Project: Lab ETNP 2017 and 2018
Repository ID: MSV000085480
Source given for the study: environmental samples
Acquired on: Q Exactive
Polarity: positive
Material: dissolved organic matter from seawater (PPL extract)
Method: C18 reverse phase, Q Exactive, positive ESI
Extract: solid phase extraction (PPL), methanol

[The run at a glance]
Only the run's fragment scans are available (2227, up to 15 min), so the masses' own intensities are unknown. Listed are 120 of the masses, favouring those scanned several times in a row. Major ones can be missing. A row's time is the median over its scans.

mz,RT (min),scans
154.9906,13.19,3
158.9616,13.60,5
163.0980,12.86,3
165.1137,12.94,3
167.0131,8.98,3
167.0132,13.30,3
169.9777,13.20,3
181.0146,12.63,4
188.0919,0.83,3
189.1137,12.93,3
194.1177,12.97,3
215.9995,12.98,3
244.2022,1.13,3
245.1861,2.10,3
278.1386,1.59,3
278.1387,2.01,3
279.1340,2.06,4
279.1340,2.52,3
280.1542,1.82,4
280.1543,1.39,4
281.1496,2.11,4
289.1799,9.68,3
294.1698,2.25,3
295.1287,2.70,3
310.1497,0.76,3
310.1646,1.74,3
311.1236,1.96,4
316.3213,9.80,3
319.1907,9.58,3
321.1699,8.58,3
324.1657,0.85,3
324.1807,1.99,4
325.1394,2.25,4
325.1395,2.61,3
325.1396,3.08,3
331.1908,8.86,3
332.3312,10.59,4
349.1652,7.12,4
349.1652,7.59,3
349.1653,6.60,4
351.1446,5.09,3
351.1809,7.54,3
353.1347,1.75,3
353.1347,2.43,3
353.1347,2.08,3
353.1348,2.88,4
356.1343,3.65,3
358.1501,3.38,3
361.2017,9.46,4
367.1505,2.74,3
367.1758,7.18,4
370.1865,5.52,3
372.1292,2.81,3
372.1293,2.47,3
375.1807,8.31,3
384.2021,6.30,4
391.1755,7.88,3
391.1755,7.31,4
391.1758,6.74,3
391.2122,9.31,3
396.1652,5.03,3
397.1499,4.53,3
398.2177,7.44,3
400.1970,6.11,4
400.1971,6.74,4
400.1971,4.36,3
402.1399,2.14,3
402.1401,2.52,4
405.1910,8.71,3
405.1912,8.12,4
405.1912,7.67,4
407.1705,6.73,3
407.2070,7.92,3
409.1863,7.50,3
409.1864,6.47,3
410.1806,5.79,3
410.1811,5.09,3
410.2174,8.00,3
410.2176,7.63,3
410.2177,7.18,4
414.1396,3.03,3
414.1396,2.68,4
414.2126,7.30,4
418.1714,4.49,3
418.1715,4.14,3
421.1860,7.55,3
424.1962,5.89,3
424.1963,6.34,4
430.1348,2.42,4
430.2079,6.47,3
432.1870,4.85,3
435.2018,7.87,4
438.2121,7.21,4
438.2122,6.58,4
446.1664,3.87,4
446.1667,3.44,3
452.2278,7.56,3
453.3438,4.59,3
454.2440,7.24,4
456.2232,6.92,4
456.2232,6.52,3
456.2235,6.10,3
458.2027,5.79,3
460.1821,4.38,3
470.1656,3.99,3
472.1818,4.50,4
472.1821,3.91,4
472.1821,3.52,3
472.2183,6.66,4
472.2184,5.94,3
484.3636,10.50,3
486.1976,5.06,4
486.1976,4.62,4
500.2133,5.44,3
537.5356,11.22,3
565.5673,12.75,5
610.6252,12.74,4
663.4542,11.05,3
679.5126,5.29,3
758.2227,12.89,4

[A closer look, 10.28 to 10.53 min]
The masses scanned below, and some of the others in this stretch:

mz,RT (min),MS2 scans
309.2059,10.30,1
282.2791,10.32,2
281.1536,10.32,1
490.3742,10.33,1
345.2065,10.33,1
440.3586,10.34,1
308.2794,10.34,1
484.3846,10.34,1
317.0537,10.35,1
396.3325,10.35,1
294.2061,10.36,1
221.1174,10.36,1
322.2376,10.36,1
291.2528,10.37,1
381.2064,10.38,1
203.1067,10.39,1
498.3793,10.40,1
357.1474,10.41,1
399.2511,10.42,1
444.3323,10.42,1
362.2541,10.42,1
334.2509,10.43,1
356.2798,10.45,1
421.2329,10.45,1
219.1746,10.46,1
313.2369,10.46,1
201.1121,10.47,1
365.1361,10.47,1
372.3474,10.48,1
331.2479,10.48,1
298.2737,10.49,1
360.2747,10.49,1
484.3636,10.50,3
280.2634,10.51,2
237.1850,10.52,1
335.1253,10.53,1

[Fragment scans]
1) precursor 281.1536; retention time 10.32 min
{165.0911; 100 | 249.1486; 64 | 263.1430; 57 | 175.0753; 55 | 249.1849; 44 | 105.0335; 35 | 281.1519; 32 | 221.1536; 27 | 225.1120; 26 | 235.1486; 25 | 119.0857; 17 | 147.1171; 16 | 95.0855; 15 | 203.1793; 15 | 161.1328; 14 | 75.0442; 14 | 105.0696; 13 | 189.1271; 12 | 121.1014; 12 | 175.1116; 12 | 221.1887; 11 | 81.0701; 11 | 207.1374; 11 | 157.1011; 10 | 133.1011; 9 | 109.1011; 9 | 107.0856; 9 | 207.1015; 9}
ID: Ion C19H21O2+, likely [M+H]+ of C19H20O2; structure open. (p = 0.86).
Peaks: 75.0442: C3H7O2+ | 81.0701: C6H9+ | 95.0855: C7H11+ | 105.0335: C7H5O+ | 105.0696: C8H9+ | 107.0856: C8H11+ | 109.1011: C8H13+ | 119.0857: C9H11+ | 121.1014: C9H13+ | 133.1011: C10H13+ | 147.1171: C11H15+ | 157.1011: C12H13+ | 161.1328: C12H17+ | 165.0911: C10H13O2+ | 175.0753: C11H11O2+ | 175.1116: C12H15O+ | 189.1271: C13H17O+ (C6H4O lost) | 235.1486: C18H19+ (CH2O2 lost) | 263.1430: C19H19O+ (H2O lost) | 281.1519: C19H21O2+ precursor

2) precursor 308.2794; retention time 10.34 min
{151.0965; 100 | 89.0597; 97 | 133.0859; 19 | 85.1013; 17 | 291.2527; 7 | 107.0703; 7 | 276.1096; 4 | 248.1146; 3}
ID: Tentatively 2-[2-(2-decoxyethoxy)ethoxy]ethanol, CCCCCCCCCCOCCOCCOCCO or a related isomer (C16H34O4, [M+NH4]+). (p = 0.56).
Peaks: 85.1013: C6H13+ | 107.0703: C4H11O3+ | 151.0965: C6H15O4+ | 291.2527: C16H35O4+ (NH3 lost)

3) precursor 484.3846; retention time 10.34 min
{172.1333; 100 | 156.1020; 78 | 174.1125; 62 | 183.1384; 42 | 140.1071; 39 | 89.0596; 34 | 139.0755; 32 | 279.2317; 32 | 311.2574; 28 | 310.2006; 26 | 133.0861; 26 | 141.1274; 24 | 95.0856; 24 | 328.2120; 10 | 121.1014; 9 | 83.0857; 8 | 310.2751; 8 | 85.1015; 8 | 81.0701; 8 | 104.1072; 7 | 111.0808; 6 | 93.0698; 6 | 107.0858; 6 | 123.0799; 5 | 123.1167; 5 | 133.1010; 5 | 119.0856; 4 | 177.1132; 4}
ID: Tentative composition C24H54NO8+. (p = 0.82).
Peaks: 81.0701: C6H9+ | 83.0857: C6H11+ | 85.1015: C6H13+ | 89.0596: C4H9O2+ | 93.0698: C7H9+ | 95.0856: C7H11+ | 107.0858: C8H11+ | 111.0808: C7H11O+ | 119.0856: C9H11+ | 121.1014: C9H13+ | 123.0799: C8H11O+ | 123.1167: C9H15+ | 133.0861: C6H13O3+ | 133.1010: C10H13+ | 139.0755: C8H11O2+ | 141.1274: C9H17O+ | 156.1020: C8H14NO2+ | 172.1333: C9H18NO2+ | 174.1125: C8H16NO3+ | 177.1132: C8H17O4+ | 183.1384: C11H19O2+

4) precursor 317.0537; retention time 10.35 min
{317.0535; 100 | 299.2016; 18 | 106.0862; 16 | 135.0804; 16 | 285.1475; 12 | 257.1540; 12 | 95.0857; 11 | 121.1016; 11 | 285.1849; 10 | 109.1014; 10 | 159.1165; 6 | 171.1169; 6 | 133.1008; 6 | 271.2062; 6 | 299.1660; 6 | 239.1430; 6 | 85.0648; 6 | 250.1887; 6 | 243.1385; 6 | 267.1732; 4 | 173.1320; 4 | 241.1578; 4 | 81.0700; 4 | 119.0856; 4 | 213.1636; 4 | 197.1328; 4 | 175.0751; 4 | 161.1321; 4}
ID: By mass alone: 135.0804 C9H11O+, 109.1014 C8H13+, 106.0862 C4H12NO2+, 95.0857 C7H11+, 85.0648 C5H9O+, 81.0700 C6H9+.

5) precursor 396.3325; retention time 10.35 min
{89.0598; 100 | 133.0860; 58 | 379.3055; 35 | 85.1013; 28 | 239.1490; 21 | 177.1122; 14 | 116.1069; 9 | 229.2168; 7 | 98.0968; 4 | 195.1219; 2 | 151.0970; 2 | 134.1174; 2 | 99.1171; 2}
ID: Tentatively 2-[2-[2-[2-(2-decoxyethoxy)ethoxy]ethoxy]ethoxy]ethanol, CCCCCCCCCCOCCOCCOCCOCCOCCO or a related isomer (C20H42O6, [M+NH4]+). (p = 0.51).
Peaks: 85.1013: C6H13+ | 89.0598: C4H9O2+ | 133.0860: C6H13O3+ | 177.1122: C8H17O4+ | 239.1490: C10H23O6+ | 379.3055: C20H43O6+ (NH3 lost)

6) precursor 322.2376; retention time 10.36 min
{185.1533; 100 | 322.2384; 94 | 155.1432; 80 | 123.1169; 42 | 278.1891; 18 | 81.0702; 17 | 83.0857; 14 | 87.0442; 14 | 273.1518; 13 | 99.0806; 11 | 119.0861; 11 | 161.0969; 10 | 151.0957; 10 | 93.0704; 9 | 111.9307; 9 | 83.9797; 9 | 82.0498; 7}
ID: Tentative composition C19H32NO3+. (p = 0.62).
Peaks: 81.0702: C6H9+ | 83.0857: C6H11+ | 87.0442: C4H7O2+ | 93.0704: C7H9+ | 99.0806: C6H11O+ | 119.0861: C9H11+ | 123.1169: C9H15+ | 155.1432: C10H19O+ | 161.0969: C11H13O+ | 185.1533: C11H21O2+ | 322.2384: C19H32NO3+ precursor

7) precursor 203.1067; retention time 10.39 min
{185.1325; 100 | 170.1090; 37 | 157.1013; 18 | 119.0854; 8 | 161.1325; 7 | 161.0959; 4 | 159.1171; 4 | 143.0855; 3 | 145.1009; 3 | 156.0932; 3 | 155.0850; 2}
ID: The ion is C13H15O2+.

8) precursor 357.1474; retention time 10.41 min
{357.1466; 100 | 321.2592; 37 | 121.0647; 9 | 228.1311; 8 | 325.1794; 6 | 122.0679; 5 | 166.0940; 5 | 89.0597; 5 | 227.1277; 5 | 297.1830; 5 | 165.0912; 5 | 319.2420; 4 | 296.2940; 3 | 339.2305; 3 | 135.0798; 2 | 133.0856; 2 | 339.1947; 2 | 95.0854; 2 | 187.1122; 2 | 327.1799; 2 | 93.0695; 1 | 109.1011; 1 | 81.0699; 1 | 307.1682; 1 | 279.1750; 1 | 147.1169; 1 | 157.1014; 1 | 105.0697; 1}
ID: By mass alone: 121.0647 C8H9O+, 89.0597 C4H9O2+.

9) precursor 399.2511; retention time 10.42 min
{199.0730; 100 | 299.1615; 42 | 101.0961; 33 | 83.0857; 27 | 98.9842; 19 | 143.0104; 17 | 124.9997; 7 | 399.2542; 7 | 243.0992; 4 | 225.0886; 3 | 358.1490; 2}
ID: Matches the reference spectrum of Tri(butoxyethyl)phosphate. Formula C18H39O7P, ion [M+H]+, structure O(CCOCCCC)P(=O)(OCCOCCCC)OCCOCCCC.
Peaks: 83.0857: C6H11+ | 98.9842: H4O4P+ | 101.0961: C6H13O+ from *CCOCCCC | 124.9997: C2H6O4P+ | 143.0104: C2H8O5P+ | 199.0730: C6H16O5P+ | 225.0886: C8H18O5P+ | 243.0992: C8H20O6P+ | 299.1615: C12H28O6P+ from *OP(=O)(OCCOCCCC)OCCOCCCC | 399.2542: C18H40O7P+ precursor

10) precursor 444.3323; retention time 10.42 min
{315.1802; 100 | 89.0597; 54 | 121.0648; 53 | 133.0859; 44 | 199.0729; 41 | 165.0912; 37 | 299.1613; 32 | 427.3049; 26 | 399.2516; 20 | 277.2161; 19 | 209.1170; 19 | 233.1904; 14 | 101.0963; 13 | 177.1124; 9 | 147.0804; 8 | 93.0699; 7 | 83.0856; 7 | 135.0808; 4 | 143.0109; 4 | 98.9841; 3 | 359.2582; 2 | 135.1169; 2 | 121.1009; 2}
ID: Tentatively CC(C)(C)CC(C)(C)c1ccc(OCCOCCOCCOCCOCCO)cc1 or a related isomer (C24H42O6, [M+NH4]+). (p = 0.52). Likely class: Benzene and substituted derivatives.
Peaks: 83.0856: C6H11+ | 93.0699: C7H9+ | 101.0963: C6H13O+ | 121.0648: C8H9O+ | 135.0808: C9H11O+ | 147.0804: C10H11O+ | 165.0912: C10H13O2+ | 209.1170: C12H17O3+ | 233.1904: C16H25O+ | 315.1802: C16H27O6+ | 427.3049: C24H43O6+ (NH3 lost)
Possible structures for C24H42O6 [M+NH4]+ (probability): CC(C)(C)CC(C)(C)c1ccc(OCCOCCOCCOCCOCCO)cc1 35% | other 65%

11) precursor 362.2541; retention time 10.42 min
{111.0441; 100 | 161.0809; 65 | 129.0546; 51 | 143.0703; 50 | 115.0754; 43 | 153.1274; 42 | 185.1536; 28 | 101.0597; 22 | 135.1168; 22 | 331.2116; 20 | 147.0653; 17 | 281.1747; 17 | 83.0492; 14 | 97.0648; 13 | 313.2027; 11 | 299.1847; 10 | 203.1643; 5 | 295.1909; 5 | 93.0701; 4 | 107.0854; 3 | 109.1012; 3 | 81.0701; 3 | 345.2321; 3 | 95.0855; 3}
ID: Ion C18H36NO6+, likely [M+NH4]+ of C18H32O6; structure open. (p = 1.00).
Peaks: 83.0492: C5H7O+ | 97.0648: C6H9O+ | 101.0597: C5H9O2+ | 111.0441: C6H7O2+ | 115.0754: C6H11O2+ | 129.0546: C6H9O3+ | 135.1168: C10H15+ | 143.0703: C7H11O3+ | 147.0653: C6H11O4+ | 153.1274: C10H17O+ | 161.0809: C7H13O4+ | 185.1536: C11H21O2+ | 203.1643: C11H23O3+ | 281.1747: C16H25O4+ | 295.1909: C17H27O4+ | 299.1847: C16H27O5+ | 331.2116: C17H31O6+ (CH5N lost)

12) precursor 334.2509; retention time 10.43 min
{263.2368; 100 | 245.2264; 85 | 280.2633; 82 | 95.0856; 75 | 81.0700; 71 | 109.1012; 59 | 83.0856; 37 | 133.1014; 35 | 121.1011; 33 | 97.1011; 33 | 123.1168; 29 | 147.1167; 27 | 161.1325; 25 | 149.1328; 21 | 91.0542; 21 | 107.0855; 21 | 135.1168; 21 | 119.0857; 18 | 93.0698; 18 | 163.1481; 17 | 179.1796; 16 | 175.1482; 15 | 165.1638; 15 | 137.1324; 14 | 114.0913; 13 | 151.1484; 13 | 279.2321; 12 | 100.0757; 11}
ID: By mass alone: 165.1638 C12H21+, 163.1481 C12H19+, 161.1325 C12H17+, 151.1484 C11H19+, 149.1328 C11H17+, 147.1167 C11H15+, 137.1324 C10H17+, 135.1168 C10H15+, 133.1014 C10H13+, 123.1168 C9H15+, 121.1011 C9H13+, 119.0857 C9H11+, 114.0913 C6H12NO+, 109.1012 C8H13+, 107.0855 C8H11+, 100.0757 C5H10NO+, 97.1011 C7H13+, 95.0856 C7H11+, 93.0698 C7H9+, 91.0542 C7H7+, 83.0856 C6H11+, 81.0700 C6H9+. Possible markers: 91.0542 (benzyl or tropylium).

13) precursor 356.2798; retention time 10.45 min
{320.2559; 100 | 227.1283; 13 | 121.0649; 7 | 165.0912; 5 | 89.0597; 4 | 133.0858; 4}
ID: The ion is C20H38NO4+.

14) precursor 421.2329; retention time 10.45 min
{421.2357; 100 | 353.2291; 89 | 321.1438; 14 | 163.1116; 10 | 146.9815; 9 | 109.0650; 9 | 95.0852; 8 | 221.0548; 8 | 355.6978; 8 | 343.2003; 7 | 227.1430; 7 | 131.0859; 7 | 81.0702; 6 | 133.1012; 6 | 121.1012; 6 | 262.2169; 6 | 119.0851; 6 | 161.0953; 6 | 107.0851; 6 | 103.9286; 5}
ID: Appears at about the same time as scan 9, and the two masses fit one molecule, C18H39O7P, as [M+H]+ there and [M+Na]+ here. Going by this scan only: Formula candidates: C18H39NaO7P+, score 0.74. The first would be C18H39O7P as [M+Na]+. Assuming C18H39NaO7P+: assigned product ions: 343.2003 C16H33NaO4P+, 321.1438 C12H27NaO6P+, 227.1430 C16H19O+, 221.0548 C6H15NaO5P+, 163.1116 C11H15O+, 161.0953 C11H13O+, 146.9815 C2H5NaO4P+, 133.1012 C10H13+, 131.0859 C10H11+, 121.1012 C9H13+, 119.0851 C9H11+, 109.0650 C7H9O+, 107.0851 C8H11+, 95.0852 C7H11+, 81.0702 C6H9+.

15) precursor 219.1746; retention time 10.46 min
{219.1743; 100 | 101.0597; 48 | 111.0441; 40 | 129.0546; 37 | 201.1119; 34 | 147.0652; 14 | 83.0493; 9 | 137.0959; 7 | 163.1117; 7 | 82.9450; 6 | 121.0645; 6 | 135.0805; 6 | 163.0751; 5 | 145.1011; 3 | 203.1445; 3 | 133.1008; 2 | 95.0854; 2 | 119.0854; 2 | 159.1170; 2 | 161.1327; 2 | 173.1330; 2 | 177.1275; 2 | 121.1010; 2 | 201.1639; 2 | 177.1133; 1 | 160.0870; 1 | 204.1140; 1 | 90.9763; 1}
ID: The ion is C15H23O+. Much of the strong signal is not assigned to this ion.

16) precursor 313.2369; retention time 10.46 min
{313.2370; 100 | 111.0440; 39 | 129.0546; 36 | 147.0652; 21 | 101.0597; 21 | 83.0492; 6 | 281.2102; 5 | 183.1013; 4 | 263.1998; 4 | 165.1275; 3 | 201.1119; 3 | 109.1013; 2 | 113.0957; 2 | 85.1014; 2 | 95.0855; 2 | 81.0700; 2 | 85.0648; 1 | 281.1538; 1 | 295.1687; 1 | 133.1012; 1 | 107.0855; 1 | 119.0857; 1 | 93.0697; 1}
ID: The ion is C18H33O4+. (p = 1.00). Likely class: Fatty Acyls.
Peaks: 81.0700: C6H9+ | 83.0492: C5H7O+ | 85.1014: C6H13+ | 95.0855: C7H11+ | 101.0597: C5H9O2+ | 109.1013: C8H13+ | 111.0440: C6H7O2+ | 113.0957: C7H13O+ | 129.0546: C6H9O3+ | 147.0652: C6H11O4+ | 165.1275: C11H17O+ | 183.1013: C10H15O3+ | 201.1119: C10H17O4+ | 263.1998: C17H27O2+ | 281.2102: C17H29O3+ (CH4O lost) | 313.2370: C18H33O4+ precursor

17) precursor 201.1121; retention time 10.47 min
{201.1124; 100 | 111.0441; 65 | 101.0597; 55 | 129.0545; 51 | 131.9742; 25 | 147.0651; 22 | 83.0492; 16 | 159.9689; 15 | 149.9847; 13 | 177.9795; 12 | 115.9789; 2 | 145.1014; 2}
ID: The ion is C10H17O4+. (p = 0.91).
Peaks: 83.0492: C5H7O+ | 101.0597: C5H9O2+ | 111.0441: C6H7O2+ (C4H10O2 lost) | 129.0545: C6H9O3+ (C4H8O lost) | 147.0651: C6H11O4+ (C4H6 lost) | 201.1124: C10H17O4+ precursor

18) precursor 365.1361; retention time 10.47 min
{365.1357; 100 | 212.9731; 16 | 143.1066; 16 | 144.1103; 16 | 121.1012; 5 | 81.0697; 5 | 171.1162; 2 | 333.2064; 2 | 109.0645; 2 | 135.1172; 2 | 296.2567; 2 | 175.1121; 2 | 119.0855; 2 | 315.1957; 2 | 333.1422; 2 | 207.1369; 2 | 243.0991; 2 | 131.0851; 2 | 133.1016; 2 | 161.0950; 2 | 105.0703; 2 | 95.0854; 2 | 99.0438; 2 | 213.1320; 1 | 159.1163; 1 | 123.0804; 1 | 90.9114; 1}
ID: Ion C20H22NaO5+, likely [M+Na]+ of C20H22O5; structure open. (p = 0.85).
Peaks: 81.0697: C6H9+ | 95.0854: C7H11+ | 99.0438: C5H7O2+ | 105.0703: C8H9+ | 109.0645: C7H9O+ | 119.0855: C9H11+ | 121.1012: C9H13+ | 123.0804: C8H11O+ | 131.0851: C10H11+ | 133.1016: C10H13+ | 135.1172: C10H15+ | 143.1066: C8H15O2+ | 159.1163: C12H15+ | 171.1162: C13H15+ | 175.1121: C12H15O+ | 243.0991: C13H16NaO3+ | 365.1357: C20H22NaO5+ precursor

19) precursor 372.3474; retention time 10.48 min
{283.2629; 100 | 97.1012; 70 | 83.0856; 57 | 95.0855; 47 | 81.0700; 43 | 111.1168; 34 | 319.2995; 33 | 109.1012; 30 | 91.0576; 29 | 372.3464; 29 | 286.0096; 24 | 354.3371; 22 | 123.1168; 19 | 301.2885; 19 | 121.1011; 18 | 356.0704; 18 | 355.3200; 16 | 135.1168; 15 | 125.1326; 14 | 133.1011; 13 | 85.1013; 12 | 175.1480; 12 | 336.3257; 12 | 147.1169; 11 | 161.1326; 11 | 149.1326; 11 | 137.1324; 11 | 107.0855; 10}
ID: The ion is C22H46NO3+. (p = 0.94).
Peaks: 81.0700: C6H9+ | 83.0856: C6H11+ | 85.1013: C6H13+ | 95.0855: C7H11+ | 97.1012: C7H13+ | 107.0855: C8H11+ | 109.1012: C8H13+ | 111.1168: C8H15+ | 121.1011: C9H13+ | 123.1168: C9H15+ | 125.1326: C9H17+ | 133.1011: C10H13+ | 135.1168: C10H15+ | 137.1324: C10H17+ | 147.1169: C11H15+ | 149.1326: C11H17+ | 161.1326: C12H17+ | 175.1480: C13H19+ | 283.2629: C18H35O2+ (C4H11NO lost) | 301.2885: C22H37+ | 319.2995: C22H39O+ (2 H2O + NH3 lost) | 336.3257: C22H42NO+ (2 H2O lost) | 354.3371: C22H44NO2+ (H2O lost) | 355.3200: C22H43O3+ (NH3 lost) | 372.3464: C22H46NO3+ precursor

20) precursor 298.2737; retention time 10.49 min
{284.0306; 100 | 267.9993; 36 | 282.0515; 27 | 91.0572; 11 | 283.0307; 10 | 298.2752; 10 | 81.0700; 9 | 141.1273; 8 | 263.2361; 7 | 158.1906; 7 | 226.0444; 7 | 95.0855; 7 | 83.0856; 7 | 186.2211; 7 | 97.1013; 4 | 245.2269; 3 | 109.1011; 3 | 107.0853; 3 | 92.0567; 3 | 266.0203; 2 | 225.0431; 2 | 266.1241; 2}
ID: Tentative composition C18H36NO2+.

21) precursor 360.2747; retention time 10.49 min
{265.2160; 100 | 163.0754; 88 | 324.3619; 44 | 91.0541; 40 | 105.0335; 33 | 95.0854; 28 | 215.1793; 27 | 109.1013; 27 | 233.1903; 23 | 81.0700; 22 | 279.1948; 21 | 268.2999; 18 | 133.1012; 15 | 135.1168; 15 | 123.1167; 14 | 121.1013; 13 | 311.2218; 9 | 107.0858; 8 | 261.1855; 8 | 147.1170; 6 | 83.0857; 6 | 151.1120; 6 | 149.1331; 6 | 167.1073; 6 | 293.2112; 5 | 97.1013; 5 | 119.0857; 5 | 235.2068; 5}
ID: Ion C19H38NO5+, likely [M+NH4]+ of C19H34O5; structure open. (p = 0.94).
Peaks: 81.0700: C6H9+ | 83.0857: C6H11+ | 91.0541: C7H7+ | 95.0854: C7H11+ | 97.1013: C7H13+ | 105.0335: C7H5O+ | 107.0858: C8H11+ | 109.1013: C8H13+ | 119.0857: C9H11+ | 121.1013: C9H13+ | 123.1167: C9H15+ | 133.1012: C10H13+ | 135.1168: C10H15+ | 147.1170: C11H15+ | 149.1331: C11H17+ | 151.1120: C10H15O+ | 163.0754: C10H11O2+ | 167.1073: C10H15O2+ | 215.1793: C16H23+ | 233.1903: C16H25O+ | 261.1855: C17H25O2+ | 265.2160: C17H29O2+ | 279.1948: C17H27O3+ | 293.2112: C18H29O3+ | 311.2218: C18H31O4+

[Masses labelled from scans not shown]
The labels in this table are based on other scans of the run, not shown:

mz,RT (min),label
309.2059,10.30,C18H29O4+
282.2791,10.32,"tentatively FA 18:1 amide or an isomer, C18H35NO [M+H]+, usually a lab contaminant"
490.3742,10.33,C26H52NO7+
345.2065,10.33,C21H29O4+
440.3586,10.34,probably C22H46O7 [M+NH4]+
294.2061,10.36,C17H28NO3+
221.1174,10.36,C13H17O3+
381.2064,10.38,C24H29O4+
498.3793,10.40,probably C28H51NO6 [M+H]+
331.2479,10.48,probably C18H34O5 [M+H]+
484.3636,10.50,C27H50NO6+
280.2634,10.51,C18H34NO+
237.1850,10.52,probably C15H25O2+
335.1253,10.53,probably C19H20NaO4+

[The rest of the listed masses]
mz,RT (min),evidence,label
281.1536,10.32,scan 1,probably C19H20O2 [M+H]+
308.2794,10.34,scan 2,"tentatively 2-[2-(2-decoxyethoxy)ethoxy]ethanol or an isomer, C16H34O4 [M+NH4]+, usually a lab contaminant"
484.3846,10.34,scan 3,tentatively C24H54NO8+
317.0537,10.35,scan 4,unassigned
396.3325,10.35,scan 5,"tentatively 2-[2-[2-[2-(2-decoxyethoxy)ethoxy]ethoxy]ethoxy]ethanol or an isomer, C20H42O6 [M+NH4]+, usually a lab contaminant"
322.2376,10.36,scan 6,tentatively C19H32NO3+
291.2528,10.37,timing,"probably [M+H]+ of the molecule that gives 308.2794 (tentatively 2-[2-(2-decoxyethoxy)ethoxy]ethanol or an isomer), usually a lab contaminant"
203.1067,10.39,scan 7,probably C13H15O2+
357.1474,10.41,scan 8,unassigned
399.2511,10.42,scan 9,"putatively Tri(butoxyethyl)phosphate, C18H39O7P [M+H]+, usually a lab contaminant"
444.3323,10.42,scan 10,"tentatively CC(C)(C)CC(C)(C)c1ccc(OCCOCCOCCOCCOCCO)cc1 or an isomer, C24H42O6 [M+NH4]+, usually a lab contaminant"
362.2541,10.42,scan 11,probably C18H32O6 [M+NH4]+
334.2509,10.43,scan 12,unassigned
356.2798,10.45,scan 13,probably C20H38NO4+
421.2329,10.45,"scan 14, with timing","probably [M+Na]+ of the molecule that gives 399.2511 (putatively Tri(butoxyethyl)phosphate), usually a lab contaminant"
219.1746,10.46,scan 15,probably C15H23O+ (the spectrum may be mixed)
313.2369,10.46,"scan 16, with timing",probably [M+H-H2O]+ of the molecule that gives 331.2479 (C18H34O5)
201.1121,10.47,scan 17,C10H17O4+
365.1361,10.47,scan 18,probably C20H22O5 [M+Na]+
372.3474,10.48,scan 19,C22H46NO3+
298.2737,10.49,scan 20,tentatively C18H36NO2+
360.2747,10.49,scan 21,probably C19H34O5 [M+NH4]+

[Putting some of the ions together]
- At 10.34 min, 2 masses probably come from one molecule, tentatively 2-[2-(2-decoxyethoxy)ethoxy]ethanol or an isomer (C16H34O4), usually a lab contaminant: 308.2794 [M+NH4]+ and 291.2528 [M+H]+.
- At 10.42 min, 2 masses probably come from one molecule, putatively Tri(butoxyethyl)phosphate (C18H39O7P), usually a lab contaminant: 399.2511 [M+H]+ and 421.2329 [M+Na]+.
- At 10.48 min, 2 masses probably come from one molecule, C18H34O5: 331.2479 [M+H]+ and 313.2369 [M+H-H2O]+.